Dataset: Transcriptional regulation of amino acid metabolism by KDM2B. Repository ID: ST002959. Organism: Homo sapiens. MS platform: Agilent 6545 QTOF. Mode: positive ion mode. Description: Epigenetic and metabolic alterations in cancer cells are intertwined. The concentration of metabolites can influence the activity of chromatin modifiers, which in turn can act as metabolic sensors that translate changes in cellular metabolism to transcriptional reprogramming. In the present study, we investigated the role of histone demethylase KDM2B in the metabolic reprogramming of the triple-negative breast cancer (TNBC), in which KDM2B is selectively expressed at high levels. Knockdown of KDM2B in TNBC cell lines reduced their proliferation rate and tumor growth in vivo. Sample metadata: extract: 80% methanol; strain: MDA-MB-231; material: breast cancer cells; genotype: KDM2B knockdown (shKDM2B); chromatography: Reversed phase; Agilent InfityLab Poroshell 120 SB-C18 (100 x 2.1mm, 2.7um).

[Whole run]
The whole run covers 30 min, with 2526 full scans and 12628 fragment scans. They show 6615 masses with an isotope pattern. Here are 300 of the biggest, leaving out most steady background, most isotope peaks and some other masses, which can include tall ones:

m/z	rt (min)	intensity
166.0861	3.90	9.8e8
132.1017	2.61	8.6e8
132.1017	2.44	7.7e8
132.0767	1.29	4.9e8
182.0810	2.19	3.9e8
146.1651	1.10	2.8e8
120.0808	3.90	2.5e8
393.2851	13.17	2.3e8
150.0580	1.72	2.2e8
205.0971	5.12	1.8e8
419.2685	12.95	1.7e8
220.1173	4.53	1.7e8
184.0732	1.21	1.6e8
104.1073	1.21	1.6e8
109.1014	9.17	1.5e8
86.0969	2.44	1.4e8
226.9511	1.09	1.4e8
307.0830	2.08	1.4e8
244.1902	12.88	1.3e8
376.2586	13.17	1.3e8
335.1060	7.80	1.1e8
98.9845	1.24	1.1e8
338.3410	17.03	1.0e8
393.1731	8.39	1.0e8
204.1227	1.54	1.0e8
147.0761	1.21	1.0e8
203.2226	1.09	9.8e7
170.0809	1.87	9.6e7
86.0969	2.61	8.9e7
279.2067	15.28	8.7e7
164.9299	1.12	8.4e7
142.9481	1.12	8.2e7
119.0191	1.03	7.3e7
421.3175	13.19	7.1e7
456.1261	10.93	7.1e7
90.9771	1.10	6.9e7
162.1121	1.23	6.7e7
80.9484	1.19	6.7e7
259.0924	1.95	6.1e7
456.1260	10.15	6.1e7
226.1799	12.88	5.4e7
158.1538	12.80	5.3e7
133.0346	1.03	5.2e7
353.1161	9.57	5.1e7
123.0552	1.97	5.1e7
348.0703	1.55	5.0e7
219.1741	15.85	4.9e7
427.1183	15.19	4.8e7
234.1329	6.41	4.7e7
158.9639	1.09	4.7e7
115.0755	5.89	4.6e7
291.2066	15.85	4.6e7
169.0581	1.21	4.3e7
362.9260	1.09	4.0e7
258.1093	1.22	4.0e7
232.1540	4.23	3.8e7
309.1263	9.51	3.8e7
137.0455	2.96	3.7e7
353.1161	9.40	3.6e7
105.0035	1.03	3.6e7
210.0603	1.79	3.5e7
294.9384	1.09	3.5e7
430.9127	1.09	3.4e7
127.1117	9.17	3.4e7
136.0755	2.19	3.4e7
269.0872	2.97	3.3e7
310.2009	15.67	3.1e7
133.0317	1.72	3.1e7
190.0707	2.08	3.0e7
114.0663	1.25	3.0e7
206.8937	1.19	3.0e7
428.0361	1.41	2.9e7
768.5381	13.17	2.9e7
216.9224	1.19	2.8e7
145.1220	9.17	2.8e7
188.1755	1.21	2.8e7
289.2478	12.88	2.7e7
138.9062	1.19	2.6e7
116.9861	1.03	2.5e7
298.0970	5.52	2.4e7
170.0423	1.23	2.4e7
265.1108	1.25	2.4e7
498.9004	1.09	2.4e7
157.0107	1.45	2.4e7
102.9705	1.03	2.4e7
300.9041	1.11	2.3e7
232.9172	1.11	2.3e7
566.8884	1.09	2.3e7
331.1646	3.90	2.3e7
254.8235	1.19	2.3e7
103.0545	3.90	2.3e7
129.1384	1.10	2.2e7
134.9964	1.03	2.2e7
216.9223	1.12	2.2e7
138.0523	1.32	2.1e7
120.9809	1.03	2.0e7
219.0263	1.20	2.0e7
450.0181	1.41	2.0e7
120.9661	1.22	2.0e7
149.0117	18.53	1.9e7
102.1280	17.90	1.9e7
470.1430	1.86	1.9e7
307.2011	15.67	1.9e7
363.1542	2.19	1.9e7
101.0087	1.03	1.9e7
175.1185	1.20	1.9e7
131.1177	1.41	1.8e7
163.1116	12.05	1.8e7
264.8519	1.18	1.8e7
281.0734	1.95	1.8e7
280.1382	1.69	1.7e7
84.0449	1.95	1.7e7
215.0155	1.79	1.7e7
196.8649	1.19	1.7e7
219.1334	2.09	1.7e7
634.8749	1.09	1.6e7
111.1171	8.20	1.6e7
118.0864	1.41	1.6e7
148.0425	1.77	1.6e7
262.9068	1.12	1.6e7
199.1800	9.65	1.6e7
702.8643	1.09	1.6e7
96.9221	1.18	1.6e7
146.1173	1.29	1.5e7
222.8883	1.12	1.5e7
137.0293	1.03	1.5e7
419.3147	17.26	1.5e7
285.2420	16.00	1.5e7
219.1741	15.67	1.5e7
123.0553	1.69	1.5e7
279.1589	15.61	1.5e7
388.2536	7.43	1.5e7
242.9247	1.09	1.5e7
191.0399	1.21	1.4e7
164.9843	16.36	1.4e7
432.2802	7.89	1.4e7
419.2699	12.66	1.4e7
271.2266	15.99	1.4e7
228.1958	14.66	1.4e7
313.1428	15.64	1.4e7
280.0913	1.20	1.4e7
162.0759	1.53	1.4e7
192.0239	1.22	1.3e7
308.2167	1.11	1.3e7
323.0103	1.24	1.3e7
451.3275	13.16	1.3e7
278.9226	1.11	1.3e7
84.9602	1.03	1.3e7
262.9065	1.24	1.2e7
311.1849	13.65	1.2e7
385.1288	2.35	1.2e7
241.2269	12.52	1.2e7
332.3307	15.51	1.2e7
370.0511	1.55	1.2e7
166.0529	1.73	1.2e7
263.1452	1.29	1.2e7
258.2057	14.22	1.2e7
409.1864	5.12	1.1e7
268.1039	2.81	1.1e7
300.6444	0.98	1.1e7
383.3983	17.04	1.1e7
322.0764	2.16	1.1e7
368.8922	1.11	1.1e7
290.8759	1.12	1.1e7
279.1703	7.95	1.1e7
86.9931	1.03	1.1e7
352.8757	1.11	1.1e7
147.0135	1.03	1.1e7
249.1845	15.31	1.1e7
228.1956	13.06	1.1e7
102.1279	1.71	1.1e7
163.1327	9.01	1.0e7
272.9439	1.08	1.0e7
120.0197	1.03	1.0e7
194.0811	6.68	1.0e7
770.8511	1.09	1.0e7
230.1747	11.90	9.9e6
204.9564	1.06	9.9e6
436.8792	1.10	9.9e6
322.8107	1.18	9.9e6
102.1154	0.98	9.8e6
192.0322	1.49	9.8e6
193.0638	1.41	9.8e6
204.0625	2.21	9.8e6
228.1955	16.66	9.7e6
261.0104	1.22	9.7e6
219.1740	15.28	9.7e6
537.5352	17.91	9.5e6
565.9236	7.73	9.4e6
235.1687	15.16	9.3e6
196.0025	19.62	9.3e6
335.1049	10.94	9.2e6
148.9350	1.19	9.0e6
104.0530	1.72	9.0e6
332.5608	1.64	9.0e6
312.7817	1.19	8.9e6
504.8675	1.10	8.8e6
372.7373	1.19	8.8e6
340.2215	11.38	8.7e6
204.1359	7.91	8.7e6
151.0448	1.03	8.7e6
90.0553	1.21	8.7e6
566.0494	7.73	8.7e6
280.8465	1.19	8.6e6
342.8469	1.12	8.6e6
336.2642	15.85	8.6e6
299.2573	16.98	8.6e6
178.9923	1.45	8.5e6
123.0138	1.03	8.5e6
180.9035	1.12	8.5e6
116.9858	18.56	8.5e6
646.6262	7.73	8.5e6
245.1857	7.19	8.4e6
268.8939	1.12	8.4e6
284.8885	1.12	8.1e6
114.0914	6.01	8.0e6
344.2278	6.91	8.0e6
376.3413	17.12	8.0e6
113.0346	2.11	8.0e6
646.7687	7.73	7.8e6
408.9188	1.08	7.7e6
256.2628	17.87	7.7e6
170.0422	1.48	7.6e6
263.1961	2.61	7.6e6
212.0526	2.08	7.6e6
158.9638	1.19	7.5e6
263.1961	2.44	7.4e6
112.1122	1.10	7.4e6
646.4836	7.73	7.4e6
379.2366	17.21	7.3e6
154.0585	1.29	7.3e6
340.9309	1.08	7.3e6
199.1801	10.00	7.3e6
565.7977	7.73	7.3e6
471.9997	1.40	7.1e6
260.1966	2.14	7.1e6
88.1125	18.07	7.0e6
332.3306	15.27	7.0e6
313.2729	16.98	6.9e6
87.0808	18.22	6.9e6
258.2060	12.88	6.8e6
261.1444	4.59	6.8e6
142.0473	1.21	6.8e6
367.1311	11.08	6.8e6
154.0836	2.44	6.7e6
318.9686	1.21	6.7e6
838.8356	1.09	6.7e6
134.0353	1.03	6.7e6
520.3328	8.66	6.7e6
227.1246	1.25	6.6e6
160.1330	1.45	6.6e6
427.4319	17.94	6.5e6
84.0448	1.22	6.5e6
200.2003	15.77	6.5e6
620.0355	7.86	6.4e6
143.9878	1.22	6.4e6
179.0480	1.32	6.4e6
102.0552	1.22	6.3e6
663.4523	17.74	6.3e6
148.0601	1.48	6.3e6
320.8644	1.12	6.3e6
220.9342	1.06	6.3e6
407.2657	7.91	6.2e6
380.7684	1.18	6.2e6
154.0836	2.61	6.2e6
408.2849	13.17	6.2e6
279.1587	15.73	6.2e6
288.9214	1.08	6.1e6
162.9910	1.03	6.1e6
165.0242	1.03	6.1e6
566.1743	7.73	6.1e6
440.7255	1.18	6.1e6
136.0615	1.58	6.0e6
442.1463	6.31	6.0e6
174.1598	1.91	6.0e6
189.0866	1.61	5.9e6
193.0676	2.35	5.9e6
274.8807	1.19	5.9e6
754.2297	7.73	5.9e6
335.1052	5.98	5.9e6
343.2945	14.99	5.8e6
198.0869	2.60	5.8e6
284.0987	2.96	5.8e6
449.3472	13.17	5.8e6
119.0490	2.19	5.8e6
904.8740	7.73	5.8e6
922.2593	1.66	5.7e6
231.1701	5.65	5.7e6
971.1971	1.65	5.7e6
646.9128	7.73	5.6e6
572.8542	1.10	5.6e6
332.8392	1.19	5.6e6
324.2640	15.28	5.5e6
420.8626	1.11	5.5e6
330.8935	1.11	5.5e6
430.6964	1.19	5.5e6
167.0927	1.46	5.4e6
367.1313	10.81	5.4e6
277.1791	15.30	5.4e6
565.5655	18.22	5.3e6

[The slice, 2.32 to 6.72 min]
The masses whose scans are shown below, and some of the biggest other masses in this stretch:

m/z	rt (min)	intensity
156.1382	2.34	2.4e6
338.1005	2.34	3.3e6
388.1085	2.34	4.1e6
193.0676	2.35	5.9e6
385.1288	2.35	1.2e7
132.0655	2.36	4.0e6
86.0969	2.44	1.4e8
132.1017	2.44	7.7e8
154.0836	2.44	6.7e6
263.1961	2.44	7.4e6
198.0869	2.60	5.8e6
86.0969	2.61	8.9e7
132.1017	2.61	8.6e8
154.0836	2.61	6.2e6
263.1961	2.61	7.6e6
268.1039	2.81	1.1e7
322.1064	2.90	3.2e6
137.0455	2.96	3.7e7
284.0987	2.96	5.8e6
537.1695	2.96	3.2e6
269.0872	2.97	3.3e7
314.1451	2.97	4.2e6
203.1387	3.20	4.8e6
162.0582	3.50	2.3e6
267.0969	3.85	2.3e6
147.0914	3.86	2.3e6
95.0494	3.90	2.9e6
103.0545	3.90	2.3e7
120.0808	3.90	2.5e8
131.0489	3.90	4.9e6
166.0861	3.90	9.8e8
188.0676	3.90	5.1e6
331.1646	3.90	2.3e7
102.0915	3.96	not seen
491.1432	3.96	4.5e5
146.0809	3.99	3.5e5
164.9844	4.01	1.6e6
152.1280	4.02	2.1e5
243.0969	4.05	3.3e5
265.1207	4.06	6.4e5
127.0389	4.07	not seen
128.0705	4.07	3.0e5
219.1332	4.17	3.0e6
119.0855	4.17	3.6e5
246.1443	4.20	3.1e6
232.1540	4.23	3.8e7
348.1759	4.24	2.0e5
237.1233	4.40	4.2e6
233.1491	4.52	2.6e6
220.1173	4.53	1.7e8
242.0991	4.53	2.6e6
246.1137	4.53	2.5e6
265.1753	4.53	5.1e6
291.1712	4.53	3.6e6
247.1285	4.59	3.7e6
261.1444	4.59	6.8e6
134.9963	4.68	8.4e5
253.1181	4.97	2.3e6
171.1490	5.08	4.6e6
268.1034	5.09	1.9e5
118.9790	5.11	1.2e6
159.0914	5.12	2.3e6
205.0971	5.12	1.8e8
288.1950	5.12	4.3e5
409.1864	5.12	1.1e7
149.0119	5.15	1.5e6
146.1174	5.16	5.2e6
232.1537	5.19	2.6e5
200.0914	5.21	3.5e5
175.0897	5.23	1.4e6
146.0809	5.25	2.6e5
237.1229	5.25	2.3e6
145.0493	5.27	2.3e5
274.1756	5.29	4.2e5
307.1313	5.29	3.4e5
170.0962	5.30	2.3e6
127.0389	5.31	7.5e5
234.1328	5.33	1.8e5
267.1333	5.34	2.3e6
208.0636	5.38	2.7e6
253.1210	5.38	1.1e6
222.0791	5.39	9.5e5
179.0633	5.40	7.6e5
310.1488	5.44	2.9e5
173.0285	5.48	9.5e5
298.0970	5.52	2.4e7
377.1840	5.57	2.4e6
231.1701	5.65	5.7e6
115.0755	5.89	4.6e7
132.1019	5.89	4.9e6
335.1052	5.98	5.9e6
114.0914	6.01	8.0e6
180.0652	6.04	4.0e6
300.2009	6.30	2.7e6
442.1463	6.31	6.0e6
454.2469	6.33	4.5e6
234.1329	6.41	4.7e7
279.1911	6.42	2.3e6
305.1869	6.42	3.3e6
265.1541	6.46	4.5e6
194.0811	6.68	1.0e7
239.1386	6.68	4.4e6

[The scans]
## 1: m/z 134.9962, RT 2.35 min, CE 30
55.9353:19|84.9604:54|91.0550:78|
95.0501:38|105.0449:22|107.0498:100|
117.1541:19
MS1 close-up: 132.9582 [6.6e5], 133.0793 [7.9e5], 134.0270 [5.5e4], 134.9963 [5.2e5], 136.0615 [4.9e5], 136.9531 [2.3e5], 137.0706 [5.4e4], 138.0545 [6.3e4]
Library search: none. Formula: undetermined.

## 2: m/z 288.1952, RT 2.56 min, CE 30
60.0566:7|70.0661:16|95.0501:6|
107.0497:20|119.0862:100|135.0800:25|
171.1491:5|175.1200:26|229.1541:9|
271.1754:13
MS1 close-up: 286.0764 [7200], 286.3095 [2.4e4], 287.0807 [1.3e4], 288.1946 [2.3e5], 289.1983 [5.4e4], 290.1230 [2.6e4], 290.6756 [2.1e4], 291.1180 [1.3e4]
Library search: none. Tentative formulas, best first: C18H26NO2+, score 0.51. The first would be C18H25NO2 as [M+H]+. Assuming C18H26NO2+: fragments: 135.0800 C9H11O+, 119.0862 C9H11+, 107.0497 C7H7O+, 95.0501 C6H7O+, 70.0661 C4H8N+.

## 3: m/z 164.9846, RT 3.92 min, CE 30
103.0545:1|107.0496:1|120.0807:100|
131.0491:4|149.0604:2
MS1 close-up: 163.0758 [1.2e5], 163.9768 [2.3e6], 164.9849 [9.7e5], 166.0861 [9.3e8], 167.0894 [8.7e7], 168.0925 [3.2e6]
Likely inorganic or metal-containing ion. This scan alone may not settle the call.

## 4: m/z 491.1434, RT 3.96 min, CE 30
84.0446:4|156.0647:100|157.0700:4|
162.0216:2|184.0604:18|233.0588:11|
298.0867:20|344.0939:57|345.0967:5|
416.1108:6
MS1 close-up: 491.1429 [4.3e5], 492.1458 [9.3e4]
Best ion formula, uncertain: C18H27N4O10S+.
Peak formulas, by exact mass:
  156.0647 C5H8N4O2+•
  184.0604 C8H10NO4+
  298.0867 C12H16N3O4S+

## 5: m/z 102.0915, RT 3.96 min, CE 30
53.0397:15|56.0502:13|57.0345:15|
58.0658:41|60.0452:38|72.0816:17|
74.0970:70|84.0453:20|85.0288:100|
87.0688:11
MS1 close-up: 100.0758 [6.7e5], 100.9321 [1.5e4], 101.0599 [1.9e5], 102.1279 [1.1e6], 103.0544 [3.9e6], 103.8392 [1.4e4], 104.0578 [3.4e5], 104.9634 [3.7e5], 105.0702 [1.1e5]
Composition C5H12NO+; not identified further.
Peak formulas, by exact mass:
  53.0397 C4H5+
  56.0502 C3H6N+ loss of C2H6O
  57.0345 C3H5O+ loss of C2H7N
  58.0658 C3H8N+ loss of C2H4O
  60.0452 C2H6NO+ loss of C3H6
  72.0816 C4H10N+ loss of CH2O
  74.0970 C4H12N+ loss of CO

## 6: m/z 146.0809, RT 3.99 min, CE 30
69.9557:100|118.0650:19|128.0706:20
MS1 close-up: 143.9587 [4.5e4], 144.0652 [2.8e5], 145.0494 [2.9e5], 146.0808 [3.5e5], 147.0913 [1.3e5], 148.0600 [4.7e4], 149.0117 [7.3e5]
C6H12NO3+; most likely C6H11NO3 as [M+H]+. No structure assigned. Much of the strong signal is not assigned to this ion.

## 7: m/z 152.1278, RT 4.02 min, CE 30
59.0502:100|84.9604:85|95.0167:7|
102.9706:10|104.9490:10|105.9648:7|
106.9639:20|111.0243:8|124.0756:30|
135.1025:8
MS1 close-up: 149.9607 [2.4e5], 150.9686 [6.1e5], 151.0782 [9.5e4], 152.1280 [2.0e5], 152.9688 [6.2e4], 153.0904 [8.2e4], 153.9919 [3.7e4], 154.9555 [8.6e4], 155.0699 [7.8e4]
Best ion formula, uncertain: C6H18NO3+. This spectrum alone may not be enough to confirm it.

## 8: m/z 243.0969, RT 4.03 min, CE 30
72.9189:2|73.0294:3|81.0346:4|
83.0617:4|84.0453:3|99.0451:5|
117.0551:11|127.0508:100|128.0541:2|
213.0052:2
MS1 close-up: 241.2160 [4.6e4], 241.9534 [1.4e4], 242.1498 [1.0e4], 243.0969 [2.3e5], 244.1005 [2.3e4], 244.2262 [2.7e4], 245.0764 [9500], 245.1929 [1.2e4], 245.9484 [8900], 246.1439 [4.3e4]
[M+H]+ of C10H14N2O5, probably Thymidine, Cc1cn(C2CC(O)C(CO)O2)c(=O)[nH]c1=O.
Peak formulas, by exact mass:
  99.0451 C5H7O2+
  117.0551 C5H9O3+ (piece *C1CC(O)C(CO)O1)
  127.0508 C5H7N2O2+ (piece *n1cc(C)c(=O)[nH]c1=O)
Chance of each structure for C10H14N2O5 [M+H]+:
  Thymidine, Cc1cn(C2CC(O)C(CO)O2)c(=O)[nH]c1=O: 0.84
  CC=C1C(=O)NC(=O)N1C1CC(O)C(CO)O1: 0.04
  other: 0.12

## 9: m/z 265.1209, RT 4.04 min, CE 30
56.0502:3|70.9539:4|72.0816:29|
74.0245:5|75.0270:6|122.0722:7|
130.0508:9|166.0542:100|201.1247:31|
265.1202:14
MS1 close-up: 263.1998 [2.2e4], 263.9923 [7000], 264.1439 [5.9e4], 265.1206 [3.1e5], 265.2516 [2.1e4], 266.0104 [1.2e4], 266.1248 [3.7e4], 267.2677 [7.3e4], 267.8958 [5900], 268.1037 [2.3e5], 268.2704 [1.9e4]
[M+H]+ of C10H20N2O4S; a weak lead is CC(C)C(N)C(=O)NC(CC[S+](C)[O-])C(=O)O or something close to it.
Peak formulas, by exact mass:
  72.0816 C4H10N+
  74.0245 C2H4NO2+
  75.0270 C3H7S+
  130.0508 C5H8NO3+
  166.0542 C5H12NO3S+ loss of C5H9NO
  201.1247 C9H17N2O3+ loss of CH4OS
  265.1202 precursor

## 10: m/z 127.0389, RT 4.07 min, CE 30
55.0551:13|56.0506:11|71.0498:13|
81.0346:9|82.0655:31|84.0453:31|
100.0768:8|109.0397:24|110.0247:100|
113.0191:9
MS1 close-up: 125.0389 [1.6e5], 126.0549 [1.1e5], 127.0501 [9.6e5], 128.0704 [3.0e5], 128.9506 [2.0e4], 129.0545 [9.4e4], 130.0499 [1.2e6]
Composition C6H7O3+; not identified further. This scan alone may not settle the call.

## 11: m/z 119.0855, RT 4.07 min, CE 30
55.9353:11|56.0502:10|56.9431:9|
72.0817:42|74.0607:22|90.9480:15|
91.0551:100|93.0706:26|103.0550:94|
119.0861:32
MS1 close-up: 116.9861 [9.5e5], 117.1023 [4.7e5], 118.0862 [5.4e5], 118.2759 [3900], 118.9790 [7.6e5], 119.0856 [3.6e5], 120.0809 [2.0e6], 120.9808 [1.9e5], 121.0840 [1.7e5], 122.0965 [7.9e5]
Best ion formula, uncertain: C9H11+. The spectrum may be mixed.
Peak formulas, by exact mass:
  91.0551 C7H7+ loss of C2H4
  93.0706 C7H9+ loss of C2H2
  103.0550 C8H7+ loss of CH4
  119.0861 precursor

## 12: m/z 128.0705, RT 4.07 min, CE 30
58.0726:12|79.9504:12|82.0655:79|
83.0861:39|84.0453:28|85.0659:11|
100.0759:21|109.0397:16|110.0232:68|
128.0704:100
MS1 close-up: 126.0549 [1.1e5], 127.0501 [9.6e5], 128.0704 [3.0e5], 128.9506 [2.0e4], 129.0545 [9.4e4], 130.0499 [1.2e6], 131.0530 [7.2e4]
Best ion formula, uncertain: C6H10NO2+.

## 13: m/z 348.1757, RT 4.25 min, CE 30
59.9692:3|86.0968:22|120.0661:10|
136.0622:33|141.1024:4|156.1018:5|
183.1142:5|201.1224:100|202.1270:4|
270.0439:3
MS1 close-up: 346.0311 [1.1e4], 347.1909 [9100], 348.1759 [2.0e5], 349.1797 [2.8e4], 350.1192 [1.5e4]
C14H26N3O7+; most likely C14H25N3O7 as [M+H]+. No structure assigned.

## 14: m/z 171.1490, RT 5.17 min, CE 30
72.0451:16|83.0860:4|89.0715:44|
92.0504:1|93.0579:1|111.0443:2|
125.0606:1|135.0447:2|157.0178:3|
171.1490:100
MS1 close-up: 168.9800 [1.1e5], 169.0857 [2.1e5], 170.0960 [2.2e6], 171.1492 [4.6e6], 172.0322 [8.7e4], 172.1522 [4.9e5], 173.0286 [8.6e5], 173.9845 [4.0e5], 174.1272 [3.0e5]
[M+H]+ of C9H18N2O; best candidate, uncertain: 3-Cyclohexyl-1,1-dimethylurea, CN(C)C(=O)NC1CCCCC1.
Peak formulas, by exact mass:
  72.0451 C3H6NO+ loss of C6H13N
  83.0860 C6H11+ loss of C3H8N2O
  89.0715 C3H9N2O+ loss of C6H10
  171.1490 precursor
Chance of each structure for C9H18N2O [M+H]+:
  3-Cyclohexyl-1,1-dimethylurea, CN(C)C(=O)NC1CCCCC1: 0.65
  other: 0.35

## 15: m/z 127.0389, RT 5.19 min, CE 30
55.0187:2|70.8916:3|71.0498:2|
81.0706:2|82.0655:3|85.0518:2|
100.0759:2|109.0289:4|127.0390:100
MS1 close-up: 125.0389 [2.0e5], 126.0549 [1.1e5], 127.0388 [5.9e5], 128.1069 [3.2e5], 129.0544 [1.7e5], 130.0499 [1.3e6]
Best ion formula, uncertain: C6H7O3+.

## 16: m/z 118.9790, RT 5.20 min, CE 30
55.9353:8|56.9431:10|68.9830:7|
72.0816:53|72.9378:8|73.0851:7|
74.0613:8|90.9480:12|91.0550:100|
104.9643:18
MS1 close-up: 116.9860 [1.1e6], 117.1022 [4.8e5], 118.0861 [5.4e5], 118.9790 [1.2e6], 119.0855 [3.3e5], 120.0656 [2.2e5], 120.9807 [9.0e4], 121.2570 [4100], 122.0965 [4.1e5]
Likely inorganic or metal-containing ion. This scan alone may not settle the call.

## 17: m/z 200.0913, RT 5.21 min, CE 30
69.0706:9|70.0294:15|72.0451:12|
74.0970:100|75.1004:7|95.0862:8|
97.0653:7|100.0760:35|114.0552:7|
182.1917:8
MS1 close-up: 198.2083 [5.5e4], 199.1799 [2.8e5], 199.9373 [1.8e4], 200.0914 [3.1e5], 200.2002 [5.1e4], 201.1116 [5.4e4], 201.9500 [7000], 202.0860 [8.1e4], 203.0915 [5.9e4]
Composition C9H14NO4+; not identified further.

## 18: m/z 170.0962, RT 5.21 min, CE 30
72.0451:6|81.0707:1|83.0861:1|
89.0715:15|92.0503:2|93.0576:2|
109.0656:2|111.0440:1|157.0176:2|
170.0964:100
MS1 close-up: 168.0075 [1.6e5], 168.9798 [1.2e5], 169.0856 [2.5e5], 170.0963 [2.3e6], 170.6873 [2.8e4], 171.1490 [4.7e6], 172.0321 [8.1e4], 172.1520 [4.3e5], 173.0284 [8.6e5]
Composition C12H12N+; not identified further.

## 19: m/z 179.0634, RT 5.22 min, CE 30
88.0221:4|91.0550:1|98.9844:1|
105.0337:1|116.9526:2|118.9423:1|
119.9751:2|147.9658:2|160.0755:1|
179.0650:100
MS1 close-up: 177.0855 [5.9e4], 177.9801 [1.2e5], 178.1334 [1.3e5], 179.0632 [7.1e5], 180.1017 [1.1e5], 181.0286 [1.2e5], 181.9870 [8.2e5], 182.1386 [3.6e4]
Likely inorganic or metal-containing ion. This scan alone may not settle the call.

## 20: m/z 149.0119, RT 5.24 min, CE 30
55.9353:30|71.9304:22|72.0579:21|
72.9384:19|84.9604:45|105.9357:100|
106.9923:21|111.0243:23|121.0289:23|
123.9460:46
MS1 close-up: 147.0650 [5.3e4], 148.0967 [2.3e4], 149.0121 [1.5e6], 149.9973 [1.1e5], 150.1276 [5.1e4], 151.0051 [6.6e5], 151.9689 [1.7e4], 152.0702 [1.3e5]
Likely inorganic or metal-containing ion.

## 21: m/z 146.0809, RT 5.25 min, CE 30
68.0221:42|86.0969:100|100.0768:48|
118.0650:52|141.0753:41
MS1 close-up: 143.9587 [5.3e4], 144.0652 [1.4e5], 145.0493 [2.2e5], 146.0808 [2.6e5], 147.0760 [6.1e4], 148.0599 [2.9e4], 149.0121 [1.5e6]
C6H12NO3+; most likely C6H11NO3 as [M+H]+. No structure assigned.
Peak formulas, by exact mass:
  100.0768 C5H10NO+ loss of CH2O2
Chance of each structure for C6H11NO3 [M+H]+:
  N-(2-Carboxymethyl)-morpholine, O=C(O)CN1CCOCC1: 0.14
  2-(hydroxyimino)isohexanoic acid, CC(C)CC(=NO)C(=O)O: 0.05
  but-2-en-2-yl 2-aminoethaneperoxoate, CC=C(C)OOC(=O)CN: 0.05
  other: 0.76

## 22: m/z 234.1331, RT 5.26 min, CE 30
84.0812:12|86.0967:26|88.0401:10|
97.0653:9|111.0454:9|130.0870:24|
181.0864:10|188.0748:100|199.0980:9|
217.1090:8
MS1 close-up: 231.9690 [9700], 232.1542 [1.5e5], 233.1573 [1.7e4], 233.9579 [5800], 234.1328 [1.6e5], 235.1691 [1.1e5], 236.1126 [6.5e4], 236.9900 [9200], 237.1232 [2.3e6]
Composition C10H20NO5+; not identified further. Much of the strong signal is not assigned to this ion.

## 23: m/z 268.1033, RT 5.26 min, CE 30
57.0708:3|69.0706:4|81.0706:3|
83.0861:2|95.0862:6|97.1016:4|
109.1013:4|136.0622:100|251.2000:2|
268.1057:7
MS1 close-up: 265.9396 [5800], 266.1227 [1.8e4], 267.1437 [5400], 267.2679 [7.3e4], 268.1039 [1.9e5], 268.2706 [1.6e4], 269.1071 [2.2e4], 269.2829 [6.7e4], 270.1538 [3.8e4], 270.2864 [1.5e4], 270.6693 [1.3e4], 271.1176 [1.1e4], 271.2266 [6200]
Likely Adenosine, Nc1ncnc2c1ncn2C1OC(CO)C(O)C1O or a close isomer (C10H13N5O4, [M+H]+). Class: Purine nucleosides.
Peak formulas, by exact mass:
  69.0706 C5H9+
  95.0862 C7H11+
  97.1016 C7H13+
  136.0622 C5H6N5+
  268.1057 precursor
Chance of each structure for C10H13N5O4 [M+H]+:
  Adenosine, Nc1ncnc2c1ncn2C1OC(CO)C(O)C1O: 0.40
  other: 0.60

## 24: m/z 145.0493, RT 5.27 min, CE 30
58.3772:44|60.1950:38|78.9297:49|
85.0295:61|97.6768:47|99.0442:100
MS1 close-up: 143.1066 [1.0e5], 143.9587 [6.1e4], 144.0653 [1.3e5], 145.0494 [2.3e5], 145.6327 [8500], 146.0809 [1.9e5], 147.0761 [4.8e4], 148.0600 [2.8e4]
Composition C6H9O4+; not identified further. This scan alone may not settle the call. Much of the strong signal is not assigned to this ion.

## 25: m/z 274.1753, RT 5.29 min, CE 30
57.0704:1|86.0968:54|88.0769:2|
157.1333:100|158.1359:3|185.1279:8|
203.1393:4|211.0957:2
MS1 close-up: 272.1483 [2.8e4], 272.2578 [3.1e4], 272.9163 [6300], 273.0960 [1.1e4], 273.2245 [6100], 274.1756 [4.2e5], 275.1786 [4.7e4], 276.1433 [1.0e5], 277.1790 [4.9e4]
C12H24N3O4+; most likely C12H23N3O4 as [M+H]+. No structure assigned.
Peak formulas, by exact mass:
  86.0968 C5H12N+
  157.1333 C8H17N2O+
Chance of each structure for C12H23N3O4 [M+H]+:
  Ile-Ala-Ala, CCC(C)C(N)C(=O)NC(C)C(=O)NC(C)C(=O)O: 0.13
  Leu-Ala-Ala, CC(C)CC(N)C(=O)NC(C)C(=O)NC(C)C(=O)O: 0.07
  Ala-Ile-Ala, CCC(C)C(NC(=O)C(C)N)C(=O)NC(C)C(=O)O: 0.05
  Ala-Leu-Ala, CC(C)CC(NC(=O)C(C)N)C(=O)NC(C)C(=O)O: 0.03
  other: 0.72

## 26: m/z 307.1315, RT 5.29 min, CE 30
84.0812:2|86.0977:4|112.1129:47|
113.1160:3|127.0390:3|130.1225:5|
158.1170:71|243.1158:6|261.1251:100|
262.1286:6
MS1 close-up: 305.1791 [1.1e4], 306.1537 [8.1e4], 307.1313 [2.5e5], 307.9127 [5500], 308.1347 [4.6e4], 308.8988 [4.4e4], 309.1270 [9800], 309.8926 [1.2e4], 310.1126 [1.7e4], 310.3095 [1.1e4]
C12H23N2O5S+; most likely C12H22N2O5S as [M+H]+. No structure assigned.

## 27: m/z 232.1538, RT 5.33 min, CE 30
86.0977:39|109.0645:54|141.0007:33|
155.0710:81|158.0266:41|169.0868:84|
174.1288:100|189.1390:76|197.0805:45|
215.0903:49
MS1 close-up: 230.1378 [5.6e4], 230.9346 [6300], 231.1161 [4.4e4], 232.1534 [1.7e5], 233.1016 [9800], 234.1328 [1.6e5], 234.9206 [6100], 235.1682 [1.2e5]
Best ion formula, uncertain: C11H22NO4+.

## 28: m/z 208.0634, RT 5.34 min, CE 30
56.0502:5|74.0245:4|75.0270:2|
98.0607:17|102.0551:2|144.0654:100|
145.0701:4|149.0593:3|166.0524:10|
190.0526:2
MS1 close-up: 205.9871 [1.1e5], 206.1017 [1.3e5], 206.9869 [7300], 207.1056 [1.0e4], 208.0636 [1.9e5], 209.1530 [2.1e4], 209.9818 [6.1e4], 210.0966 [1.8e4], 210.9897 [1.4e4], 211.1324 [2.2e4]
[M+H]+ of C7H13NO4S; best candidate, uncertain: N-Acetylmethionine sulfoxide, CC(=O)NC(CCS(C)=O)C(=O)O.
Peak formulas, by exact mass:
  56.0502 C3H6N+
  98.0607 C5H8NO+
  144.0654 C6H10NO3+ loss of CH4OS
Chance of each structure for C7H13NO4S [M+H]+:
  N-Acetylmethionine sulfoxide, CC(=O)NC(CCS(C)=O)C(=O)O: 0.65
  other: 0.35

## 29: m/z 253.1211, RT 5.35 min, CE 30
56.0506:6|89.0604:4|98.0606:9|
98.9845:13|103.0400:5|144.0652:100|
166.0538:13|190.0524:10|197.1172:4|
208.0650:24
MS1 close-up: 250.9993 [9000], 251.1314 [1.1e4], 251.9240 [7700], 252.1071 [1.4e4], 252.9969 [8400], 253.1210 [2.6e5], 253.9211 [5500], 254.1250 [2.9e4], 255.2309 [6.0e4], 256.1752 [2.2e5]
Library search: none. Formula: undetermined. Precursor loses C2H7N to 208.0650.

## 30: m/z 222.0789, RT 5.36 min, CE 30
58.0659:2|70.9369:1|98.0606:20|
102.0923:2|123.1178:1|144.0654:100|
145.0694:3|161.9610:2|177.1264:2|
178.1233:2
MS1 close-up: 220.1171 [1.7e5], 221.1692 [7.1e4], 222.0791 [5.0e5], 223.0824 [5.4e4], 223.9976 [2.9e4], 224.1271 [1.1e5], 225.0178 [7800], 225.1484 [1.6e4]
C8H16NO4S+; most likely C8H15NO4S as [M+H]+. No structure assigned. Class: Carboxylic acids and derivatives.
Peak formulas, by exact mass:
  98.0606 C5H8NO+
  144.0654 C6H10NO3+ loss of C2H6OS
Chance of each structure for C8H15NO4S [M+H]+:
  2-acetamido-4-(2-hydroxyethylsulfanyl)butanoic acid, CC(=O)NC(CCSCCO)C(=O)O: 0.28
  2-acetamido-4-ethylsulfinylbutanoic acid, CCS(=O)CCC(NC(C)=O)C(=O)O: 0.14
  other: 0.58

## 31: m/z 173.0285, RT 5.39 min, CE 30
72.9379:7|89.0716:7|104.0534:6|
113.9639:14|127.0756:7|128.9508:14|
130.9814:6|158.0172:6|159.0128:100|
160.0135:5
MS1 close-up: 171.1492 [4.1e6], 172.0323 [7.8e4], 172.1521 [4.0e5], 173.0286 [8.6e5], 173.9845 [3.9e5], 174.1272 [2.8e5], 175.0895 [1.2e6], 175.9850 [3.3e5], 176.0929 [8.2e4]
Likely inorganic or metal-containing ion.

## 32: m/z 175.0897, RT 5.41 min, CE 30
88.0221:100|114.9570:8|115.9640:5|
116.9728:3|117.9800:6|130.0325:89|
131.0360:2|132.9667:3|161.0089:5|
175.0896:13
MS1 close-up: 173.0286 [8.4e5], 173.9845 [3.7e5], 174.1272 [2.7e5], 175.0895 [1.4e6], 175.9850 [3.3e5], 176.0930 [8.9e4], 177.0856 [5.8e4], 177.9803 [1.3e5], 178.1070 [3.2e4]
C7H15N2OS+; most likely C7H14N2OS as [M+H]+. No structure assigned.
Peak formulas, by exact mass:
  88.0221 C3H6NS+ loss of C4H9NO
  130.0325 C5H8NOS+ loss of C2H7N
  175.0896 precursor
Chance of each structure for C7H14N2OS [M+H]+:
  N,N-dimethylmorpholine-4-carbothioamide, CN(C)C(=S)N1CCOCC1: 0.37
  other: 0.63

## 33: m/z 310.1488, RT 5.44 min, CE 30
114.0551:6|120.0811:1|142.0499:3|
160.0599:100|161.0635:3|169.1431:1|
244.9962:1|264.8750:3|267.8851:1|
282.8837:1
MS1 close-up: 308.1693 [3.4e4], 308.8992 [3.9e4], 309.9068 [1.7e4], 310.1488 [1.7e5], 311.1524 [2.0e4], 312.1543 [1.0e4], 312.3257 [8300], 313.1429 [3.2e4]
Composition C12H24NO8+; not identified further.

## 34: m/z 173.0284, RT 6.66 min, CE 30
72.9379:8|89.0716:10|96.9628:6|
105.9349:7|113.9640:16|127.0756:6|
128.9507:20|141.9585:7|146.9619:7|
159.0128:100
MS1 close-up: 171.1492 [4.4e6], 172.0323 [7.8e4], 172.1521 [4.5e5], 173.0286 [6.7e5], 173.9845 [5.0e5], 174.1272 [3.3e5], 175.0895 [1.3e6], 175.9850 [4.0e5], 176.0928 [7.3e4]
Likely inorganic or metal-containing ion.

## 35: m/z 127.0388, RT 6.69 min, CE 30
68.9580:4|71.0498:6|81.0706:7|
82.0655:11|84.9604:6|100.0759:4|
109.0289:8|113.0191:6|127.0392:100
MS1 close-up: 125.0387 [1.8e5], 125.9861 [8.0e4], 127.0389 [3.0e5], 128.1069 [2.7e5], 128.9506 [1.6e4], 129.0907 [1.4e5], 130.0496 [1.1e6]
Best ion formula, uncertain: C6H7O3+.

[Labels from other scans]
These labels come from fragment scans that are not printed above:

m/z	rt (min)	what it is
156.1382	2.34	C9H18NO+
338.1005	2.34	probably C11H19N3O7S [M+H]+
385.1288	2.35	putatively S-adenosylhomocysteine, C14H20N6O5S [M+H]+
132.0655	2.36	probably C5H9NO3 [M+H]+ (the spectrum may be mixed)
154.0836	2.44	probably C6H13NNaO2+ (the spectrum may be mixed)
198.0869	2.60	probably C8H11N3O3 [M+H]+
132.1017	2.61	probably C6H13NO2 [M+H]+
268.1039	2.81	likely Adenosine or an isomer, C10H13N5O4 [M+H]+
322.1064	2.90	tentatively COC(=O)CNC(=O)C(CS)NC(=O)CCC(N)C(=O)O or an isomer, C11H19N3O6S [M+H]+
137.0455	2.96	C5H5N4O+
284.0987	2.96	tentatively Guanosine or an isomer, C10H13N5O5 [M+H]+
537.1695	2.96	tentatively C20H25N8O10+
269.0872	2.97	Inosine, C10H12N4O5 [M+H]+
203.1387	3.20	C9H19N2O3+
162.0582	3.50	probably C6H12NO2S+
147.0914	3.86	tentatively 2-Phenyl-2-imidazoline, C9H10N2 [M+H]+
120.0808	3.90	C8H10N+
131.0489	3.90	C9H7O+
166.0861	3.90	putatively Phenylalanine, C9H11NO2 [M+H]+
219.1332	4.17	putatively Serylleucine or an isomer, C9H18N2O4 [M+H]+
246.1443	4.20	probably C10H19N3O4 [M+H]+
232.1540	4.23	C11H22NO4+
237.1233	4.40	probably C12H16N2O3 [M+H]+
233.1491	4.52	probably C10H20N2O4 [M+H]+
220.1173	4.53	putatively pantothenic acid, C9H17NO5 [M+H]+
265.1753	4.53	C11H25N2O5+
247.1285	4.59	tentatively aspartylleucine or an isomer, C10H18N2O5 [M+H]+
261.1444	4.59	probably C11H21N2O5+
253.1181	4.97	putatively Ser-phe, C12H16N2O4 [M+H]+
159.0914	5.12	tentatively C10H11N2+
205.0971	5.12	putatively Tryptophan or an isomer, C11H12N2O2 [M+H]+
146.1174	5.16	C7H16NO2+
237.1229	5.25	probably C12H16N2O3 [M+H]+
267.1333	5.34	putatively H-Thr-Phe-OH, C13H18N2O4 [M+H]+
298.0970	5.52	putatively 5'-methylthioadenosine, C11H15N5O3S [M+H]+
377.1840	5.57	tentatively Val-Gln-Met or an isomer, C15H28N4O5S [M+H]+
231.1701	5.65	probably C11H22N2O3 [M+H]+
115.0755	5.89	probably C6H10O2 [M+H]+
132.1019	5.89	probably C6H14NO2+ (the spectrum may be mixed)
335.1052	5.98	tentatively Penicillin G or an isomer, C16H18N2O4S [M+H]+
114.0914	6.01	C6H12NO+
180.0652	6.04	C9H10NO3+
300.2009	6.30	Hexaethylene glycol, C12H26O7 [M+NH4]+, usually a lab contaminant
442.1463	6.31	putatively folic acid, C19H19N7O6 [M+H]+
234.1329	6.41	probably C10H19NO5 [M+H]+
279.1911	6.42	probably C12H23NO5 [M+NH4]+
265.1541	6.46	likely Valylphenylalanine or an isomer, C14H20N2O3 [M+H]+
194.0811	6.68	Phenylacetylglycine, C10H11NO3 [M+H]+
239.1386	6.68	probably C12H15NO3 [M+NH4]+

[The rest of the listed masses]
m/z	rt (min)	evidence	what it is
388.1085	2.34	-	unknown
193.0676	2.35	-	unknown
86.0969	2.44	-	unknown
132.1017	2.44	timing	probably [M+H]+ of the molecule that gives 154.0836 (C6H13NO2)
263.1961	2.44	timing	probably [2M+H]+ of the molecule that gives 154.0836 (C6H13NO2)
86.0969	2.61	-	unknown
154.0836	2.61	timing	probably [M+Na]+ of the molecule that gives 132.1017 (C6H13NO2)
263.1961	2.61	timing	probably [2M+H]+ of the molecule that gives 132.1017 (C6H13NO2)
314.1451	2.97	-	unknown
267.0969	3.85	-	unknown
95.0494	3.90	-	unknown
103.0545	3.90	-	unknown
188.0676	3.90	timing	probably [M+Na]+ of the molecule that gives 166.0861 (putatively Phenylalanine)
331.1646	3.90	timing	probably [2M+H]+ of the molecule that gives 166.0861 (putatively Phenylalanine)
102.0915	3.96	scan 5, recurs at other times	C5H12NO+ (not in the survey scan, so doubtful) (perhaps background, or a peak's tail)
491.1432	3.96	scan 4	tentatively C18H27N4O10S+
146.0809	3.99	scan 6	probably C6H11NO3 [M+H]+ (the spectrum may be mixed)
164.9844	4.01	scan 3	probably an inorganic or metal-containing ion
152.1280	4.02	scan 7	tentatively C6H18NO3+
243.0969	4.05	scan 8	likely Thymidine, C10H14N2O5 [M+H]+
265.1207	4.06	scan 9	tentatively CC(C)C(N)C(=O)NC(CC[S+](C)[O-])C(=O)O or an isomer, C10H20N2O4S [M+H]+
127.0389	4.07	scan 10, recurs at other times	probably C6H7O3+ (not in the survey scan, so doubtful) (perhaps background, or a peak's tail)
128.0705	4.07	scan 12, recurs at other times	tentatively C6H10NO2+ (perhaps background, or a peak's tail)
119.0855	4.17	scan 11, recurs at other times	tentatively C9H11+ (the spectrum may be mixed) (perhaps background, or a peak's tail)
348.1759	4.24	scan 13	probably C14H25N3O7 [M+H]+
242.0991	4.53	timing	probably [M+Na]+ of the molecule that gives 220.1173 (putatively pantothenic acid)
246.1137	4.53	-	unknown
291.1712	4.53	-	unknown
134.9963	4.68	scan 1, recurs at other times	unknown (perhaps background, or a peak's tail)
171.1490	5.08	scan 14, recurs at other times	tentatively 3-Cyclohexyl-1,1-dimethylurea, C9H18N2O [M+H]+ (perhaps background, or a peak's tail)
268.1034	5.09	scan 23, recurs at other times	likely Adenosine or an isomer, C10H13N5O4 [M+H]+ (perhaps background, or a peak's tail)
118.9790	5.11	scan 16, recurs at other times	probably an inorganic or metal-containing ion (perhaps background, or a peak's tail)
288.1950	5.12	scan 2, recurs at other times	unknown (perhaps background, or a peak's tail)
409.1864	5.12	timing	probably [2M+H]+ of the molecule that gives 205.0971 (putatively Tryptophan or an isomer)
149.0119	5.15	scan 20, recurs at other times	probably an inorganic or metal-containing ion (perhaps background, or a peak's tail)
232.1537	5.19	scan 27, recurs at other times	tentatively C11H22NO4+ (perhaps background, or a peak's tail)
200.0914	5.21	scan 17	probably C9H14NO4+
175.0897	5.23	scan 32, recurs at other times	probably C7H14N2OS [M+H]+ (perhaps background, or a peak's tail)
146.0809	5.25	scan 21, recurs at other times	probably C6H11NO3 [M+H]+ (perhaps background, or a peak's tail)
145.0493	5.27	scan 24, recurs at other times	probably C6H9O4+ (the spectrum may be mixed) (perhaps background, or a peak's tail)
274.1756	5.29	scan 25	probably C12H23N3O4 [M+H]+
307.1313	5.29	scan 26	probably C12H22N2O5S [M+H]+
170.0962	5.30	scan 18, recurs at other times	probably C12H12N+ (perhaps background, or a peak's tail)
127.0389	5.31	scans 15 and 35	tentatively C6H7O3+
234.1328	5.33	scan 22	probably C10H20NO5+ (the spectrum may be mixed)
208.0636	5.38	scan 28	tentatively N-Acetylmethionine sulfoxide, C7H13NO4S [M+H]+
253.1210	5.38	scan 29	unknown
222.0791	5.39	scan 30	probably C8H15NO4S [M+H]+
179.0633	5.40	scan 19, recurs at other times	probably an inorganic or metal-containing ion (perhaps background, or a peak's tail)
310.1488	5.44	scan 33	probably C12H24NO8+
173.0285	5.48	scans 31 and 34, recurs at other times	probably an inorganic or metal-containing ion (perhaps background, or a peak's tail)
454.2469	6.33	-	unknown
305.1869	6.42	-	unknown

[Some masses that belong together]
- At 2.44 min, 3 masses probably come from one molecule, C6H13NO2: 154.0836 [M+Na]+, 132.1017 [M+H]+ and 263.1961 [2M+H]+.
- At 2.61 min, 3 masses probably come from one molecule, C6H13NO2: 132.1017 [M+H]+, 154.0836 [M+Na]+ and 263.1961 [2M+H]+.
- At 3.90 min, 3 masses probably come from one molecule, putatively Phenylalanine (C9H11NO2): 166.0861 [M+H]+, 188.0676 [M+Na]+ and 331.1646 [2M+H]+.
- At 4.53 min, 2 masses probably come from one molecule, putatively pantothenic acid (C9H17NO5): 220.1173 [M+H]+ and 242.0991 [M+Na]+.
- At 5.12 min, 2 masses probably come from one molecule, putatively Tryptophan or an isomer (C11H12N2O2): 205.0971 [M+H]+ and 409.1864 [2M+H]+.